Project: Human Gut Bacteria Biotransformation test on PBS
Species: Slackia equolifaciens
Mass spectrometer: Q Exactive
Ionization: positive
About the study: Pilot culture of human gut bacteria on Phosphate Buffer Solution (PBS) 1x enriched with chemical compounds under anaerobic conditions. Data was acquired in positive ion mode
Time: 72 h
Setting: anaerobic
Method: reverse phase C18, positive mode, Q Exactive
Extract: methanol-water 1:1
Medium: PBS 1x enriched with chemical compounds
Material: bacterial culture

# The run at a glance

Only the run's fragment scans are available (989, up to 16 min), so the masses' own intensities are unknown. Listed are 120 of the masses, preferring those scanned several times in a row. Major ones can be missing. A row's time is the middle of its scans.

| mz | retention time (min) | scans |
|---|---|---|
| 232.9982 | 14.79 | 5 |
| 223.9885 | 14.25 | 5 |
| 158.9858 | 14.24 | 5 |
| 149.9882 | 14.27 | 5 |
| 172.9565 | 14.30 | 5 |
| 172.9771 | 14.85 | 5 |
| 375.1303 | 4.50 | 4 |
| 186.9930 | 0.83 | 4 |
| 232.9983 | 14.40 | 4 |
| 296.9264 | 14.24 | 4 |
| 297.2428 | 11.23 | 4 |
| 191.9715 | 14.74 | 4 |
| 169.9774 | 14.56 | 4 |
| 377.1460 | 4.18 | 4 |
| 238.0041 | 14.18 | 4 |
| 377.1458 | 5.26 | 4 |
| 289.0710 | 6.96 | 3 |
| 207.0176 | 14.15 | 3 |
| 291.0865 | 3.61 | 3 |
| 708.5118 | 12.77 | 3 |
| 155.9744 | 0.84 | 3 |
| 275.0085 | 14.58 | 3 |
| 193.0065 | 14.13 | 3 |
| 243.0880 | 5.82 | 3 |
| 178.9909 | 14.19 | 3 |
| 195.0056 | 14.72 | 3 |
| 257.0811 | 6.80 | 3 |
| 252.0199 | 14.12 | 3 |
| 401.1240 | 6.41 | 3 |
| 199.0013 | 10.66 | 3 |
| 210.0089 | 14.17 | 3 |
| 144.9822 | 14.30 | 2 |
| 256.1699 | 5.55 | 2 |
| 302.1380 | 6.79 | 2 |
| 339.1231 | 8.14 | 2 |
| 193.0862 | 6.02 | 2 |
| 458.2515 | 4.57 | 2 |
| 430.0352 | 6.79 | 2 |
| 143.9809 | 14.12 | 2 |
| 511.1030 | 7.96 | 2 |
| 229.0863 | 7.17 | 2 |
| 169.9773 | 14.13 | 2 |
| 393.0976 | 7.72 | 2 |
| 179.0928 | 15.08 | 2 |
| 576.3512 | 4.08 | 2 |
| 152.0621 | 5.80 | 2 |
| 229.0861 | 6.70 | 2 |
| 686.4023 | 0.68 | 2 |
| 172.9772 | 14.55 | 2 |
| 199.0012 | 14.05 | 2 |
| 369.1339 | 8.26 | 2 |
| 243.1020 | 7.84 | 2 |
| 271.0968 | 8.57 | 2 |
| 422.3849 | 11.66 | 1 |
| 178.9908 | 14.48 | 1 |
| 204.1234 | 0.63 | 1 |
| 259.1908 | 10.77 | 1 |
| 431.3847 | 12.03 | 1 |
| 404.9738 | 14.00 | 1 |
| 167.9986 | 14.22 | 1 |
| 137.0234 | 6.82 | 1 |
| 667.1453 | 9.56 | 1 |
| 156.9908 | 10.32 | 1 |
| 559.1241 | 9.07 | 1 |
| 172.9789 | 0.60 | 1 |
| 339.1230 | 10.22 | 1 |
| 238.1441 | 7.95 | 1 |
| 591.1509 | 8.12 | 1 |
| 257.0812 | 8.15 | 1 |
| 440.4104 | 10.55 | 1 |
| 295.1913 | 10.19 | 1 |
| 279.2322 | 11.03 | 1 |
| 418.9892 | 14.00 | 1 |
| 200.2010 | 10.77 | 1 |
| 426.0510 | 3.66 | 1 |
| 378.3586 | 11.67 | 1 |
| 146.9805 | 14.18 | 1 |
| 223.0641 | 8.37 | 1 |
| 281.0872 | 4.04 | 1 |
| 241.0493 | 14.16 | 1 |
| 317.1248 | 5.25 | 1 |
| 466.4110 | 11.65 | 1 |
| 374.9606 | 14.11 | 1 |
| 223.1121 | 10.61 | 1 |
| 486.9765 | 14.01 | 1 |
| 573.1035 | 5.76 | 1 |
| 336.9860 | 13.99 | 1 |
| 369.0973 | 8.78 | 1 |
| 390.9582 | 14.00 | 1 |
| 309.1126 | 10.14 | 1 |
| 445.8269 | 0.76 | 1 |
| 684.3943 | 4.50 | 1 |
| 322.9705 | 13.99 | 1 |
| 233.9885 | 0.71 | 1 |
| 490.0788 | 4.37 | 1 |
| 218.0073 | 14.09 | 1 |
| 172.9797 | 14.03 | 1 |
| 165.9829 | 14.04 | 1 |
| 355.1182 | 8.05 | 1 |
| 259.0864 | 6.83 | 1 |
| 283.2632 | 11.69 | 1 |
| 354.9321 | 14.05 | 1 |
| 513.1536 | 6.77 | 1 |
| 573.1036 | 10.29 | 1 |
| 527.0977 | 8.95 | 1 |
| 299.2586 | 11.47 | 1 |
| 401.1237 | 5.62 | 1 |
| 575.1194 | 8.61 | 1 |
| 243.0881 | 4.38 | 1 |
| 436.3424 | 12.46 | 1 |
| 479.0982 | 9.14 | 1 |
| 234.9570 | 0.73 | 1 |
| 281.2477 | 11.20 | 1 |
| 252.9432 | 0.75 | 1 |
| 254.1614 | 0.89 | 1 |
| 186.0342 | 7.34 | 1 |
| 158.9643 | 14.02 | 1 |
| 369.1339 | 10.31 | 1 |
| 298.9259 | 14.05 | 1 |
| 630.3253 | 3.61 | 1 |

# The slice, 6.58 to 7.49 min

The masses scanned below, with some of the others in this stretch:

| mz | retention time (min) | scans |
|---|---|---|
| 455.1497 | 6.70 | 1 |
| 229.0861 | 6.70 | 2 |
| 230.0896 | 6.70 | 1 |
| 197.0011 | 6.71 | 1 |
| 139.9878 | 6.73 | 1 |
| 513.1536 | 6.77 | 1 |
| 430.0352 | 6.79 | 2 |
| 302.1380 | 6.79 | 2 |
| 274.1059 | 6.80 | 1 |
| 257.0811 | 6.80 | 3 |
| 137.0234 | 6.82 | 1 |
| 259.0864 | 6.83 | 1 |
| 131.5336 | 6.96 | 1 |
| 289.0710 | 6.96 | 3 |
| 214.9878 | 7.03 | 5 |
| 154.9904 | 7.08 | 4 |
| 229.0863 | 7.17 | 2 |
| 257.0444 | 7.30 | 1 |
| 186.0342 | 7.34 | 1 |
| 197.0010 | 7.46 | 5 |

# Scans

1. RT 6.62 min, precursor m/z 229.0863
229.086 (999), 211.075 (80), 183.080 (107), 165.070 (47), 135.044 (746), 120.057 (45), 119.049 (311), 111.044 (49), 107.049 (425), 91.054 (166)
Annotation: Likely O=C1C=C(C=Cc2ccc(O)cc2)C=C(O)C1 (C14H12O3, [M+H]+).
Candidates for C14H12O3 [M+H]+, with the chance of each: 75% O=C1C=C(C=Cc2ccc(O)cc2)C=C(O)C1 | 25% none of these
Peak formulas, by exact mass: m/z 91.054 C7H7+ benzyl/tropylium | m/z 107.049 C7H7O+ | m/z 111.044 C6H7O2+ | m/z 119.049 C8H7O+ | m/z 135.044 C8H7O2+ | m/z 165.070 C13H9+ | m/z 183.080 C13H11O+ | m/z 211.075 C14H11O2+ | m/z 229.086 C14H13O3+ (precursor)

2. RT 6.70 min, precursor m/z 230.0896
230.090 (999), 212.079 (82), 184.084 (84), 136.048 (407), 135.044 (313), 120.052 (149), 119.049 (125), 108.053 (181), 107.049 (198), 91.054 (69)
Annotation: Composition C14H13O3+; not identified further. The selected precursor is its M+1 isotope peak.

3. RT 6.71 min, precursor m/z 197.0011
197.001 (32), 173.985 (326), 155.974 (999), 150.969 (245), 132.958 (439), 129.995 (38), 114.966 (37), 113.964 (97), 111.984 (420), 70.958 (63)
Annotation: Likely inorganic or metal-containing ion.

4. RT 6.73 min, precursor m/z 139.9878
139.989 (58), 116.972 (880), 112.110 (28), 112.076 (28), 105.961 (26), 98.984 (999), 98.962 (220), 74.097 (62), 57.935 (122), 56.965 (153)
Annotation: Likely inorganic or metal-containing ion.

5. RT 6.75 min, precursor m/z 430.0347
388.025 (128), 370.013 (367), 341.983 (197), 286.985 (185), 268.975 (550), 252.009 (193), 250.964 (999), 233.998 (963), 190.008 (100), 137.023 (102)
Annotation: Neutral losses: C2H4O2 to 370.013. Formula candidates: C18H12N3O8S+ 0.58. If C18H12N3O8S+: assigned ions: 286.985 C10H7O8S+, 137.023 C7H5O3+.

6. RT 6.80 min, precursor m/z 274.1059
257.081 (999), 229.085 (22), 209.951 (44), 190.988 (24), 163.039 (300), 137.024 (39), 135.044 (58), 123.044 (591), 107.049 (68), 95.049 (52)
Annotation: Tentative composition C15H16NO4+.
Peak formulas, by exact mass: m/z 95.049 C6H7O+ | m/z 107.049 C7H7O+ | m/z 123.044 C7H7O2+ | m/z 135.044 C8H7O2+ | m/z 163.039 C9H7O3+ | m/z 257.081 C15H13O4+

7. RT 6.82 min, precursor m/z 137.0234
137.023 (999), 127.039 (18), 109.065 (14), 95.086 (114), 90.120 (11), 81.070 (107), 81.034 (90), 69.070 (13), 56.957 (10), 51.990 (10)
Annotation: Likely formula C7H4O3 ([M+H]+, ion C7H5O3+).

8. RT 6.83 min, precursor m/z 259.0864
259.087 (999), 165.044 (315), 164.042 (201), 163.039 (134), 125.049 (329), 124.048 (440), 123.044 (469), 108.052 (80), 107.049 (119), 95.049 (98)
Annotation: Unassigned.

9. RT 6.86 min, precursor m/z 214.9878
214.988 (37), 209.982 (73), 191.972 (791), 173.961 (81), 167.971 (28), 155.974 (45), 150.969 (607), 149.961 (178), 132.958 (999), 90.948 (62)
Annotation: Likely inorganic or metal-containing ion.

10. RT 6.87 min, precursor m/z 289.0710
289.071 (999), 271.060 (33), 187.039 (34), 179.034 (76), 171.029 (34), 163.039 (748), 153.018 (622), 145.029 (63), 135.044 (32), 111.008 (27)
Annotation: [M+H]+ of C15H12O6; probably Eriodictyol, O=C1CC(c2ccc(O)c(O)c2)Oc2cc(O)cc(O)c21 or a near isomer. Likely class: Linear 1,3-diarylpropanoids.
Candidates for C15H12O6 [M+H]+, with the chance of each: 47% Eriodictyol, O=C1CC(c2ccc(O)c(O)c2)Oc2cc(O)cc(O)c21 | 22% 2',3,4,4',6'-pentahydroxychalcone, O=C(C=Cc1ccc(O)c(O)c1)c1c(O)cc(O)cc1O | 31% none of these
Peak formulas, by exact mass: m/z 135.044 C8H7O2+ | m/z 145.029 C9H5O2+ | m/z 153.018 C7H5O4+ | m/z 163.039 C9H7O3+ | m/z 171.029 C7H7O5+ | m/z 179.034 C9H7O4+ | m/z 187.039 C11H7O3+ | m/z 271.060 C15H11O5+ | m/z 289.071 C15H13O6+ (precursor)

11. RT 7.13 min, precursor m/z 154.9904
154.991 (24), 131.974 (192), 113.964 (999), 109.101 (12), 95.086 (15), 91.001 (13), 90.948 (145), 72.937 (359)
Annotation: Likely inorganic or metal-containing ion.

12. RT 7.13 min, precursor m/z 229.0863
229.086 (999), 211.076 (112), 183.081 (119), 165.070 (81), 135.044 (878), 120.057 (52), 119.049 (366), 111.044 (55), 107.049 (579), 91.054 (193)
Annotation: Likely O=C1C=C(C=Cc2ccc(O)cc2)C=C(O)C1 (C14H12O3, [M+H]+).
Candidates for C14H12O3 [M+H]+, with the chance of each: 75% O=C1C=C(C=Cc2ccc(O)cc2)C=C(O)C1 | 25% none of these
Peak formulas, by exact mass: m/z 91.054 C7H7+ benzyl/tropylium | m/z 107.049 C7H7O+ | m/z 111.044 C6H7O2+ | m/z 119.049 C8H7O+ | m/z 135.044 C8H7O2+ | m/z 165.070 C13H9+ | m/z 183.081 C13H11O+ | m/z 211.076 C14H11O2+ | m/z 229.086 C14H13O3+ (precursor)

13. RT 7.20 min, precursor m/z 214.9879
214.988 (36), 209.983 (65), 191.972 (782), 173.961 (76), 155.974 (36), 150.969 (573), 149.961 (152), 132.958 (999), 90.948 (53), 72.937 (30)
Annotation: Likely inorganic or metal-containing ion.

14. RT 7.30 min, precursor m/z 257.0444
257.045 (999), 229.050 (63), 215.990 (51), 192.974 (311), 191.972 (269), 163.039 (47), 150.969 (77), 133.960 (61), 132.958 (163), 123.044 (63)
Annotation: Likely inorganic or metal-containing ion.

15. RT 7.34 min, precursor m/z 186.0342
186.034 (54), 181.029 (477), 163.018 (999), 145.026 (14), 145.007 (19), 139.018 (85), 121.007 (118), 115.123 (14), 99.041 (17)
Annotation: Likely metal adduct ion.

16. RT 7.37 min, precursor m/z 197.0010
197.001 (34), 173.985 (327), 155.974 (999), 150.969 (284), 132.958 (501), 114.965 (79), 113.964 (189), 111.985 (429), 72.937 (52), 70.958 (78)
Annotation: Likely inorganic or metal-containing ion.

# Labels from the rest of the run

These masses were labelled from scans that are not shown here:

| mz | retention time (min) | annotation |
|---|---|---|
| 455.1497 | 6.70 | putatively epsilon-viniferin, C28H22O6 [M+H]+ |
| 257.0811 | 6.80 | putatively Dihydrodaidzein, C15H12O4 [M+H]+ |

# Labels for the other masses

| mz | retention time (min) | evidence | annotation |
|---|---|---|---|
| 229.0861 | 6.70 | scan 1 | likely O=C1C=C(C=Cc2ccc(O)cc2)C=C(O)C1, C14H12O3 [M+H]+ |
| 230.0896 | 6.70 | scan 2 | perhaps an isotope peak of C14H13O3+ |
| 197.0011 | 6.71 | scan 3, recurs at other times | probably an inorganic or metal-containing ion (perhaps background, or a peak's tail) |
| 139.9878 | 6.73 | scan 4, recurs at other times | probably an inorganic or metal-containing ion (perhaps background, or a peak's tail) |
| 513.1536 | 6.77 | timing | probably [2M+H]+ of the molecule that gives 257.0811 (putatively Dihydrodaidzein) |
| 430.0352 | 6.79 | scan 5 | no label |
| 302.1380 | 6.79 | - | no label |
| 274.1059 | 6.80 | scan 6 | tentatively C15H16NO4+ |
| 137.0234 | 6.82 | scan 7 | probably C7H4O3 [M+H]+ |
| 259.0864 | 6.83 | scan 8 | no label |
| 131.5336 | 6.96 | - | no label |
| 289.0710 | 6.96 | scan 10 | likely Eriodictyol or an isomer, C15H12O6 [M+H]+ |
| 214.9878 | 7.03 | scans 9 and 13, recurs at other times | probably an inorganic or metal-containing ion (perhaps background, or a peak's tail) |
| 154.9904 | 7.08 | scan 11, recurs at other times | probably an inorganic or metal-containing ion (perhaps background, or a peak's tail) |
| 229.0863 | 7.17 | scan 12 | likely O=C1C=C(C=Cc2ccc(O)cc2)C=C(O)C1, C14H12O3 [M+H]+ |
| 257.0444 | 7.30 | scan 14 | probably an inorganic or metal-containing ion |
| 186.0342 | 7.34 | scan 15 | probably a metal adduct ion |
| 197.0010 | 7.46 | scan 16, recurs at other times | probably an inorganic or metal-containing ion (perhaps background, or a peak's tail) |

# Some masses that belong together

- At 6.80 min, 2 masses probably come from one molecule, putatively Dihydrodaidzein (C15H12O4): 257.0811 [M+H]+ and 513.1536 [2M+H]+.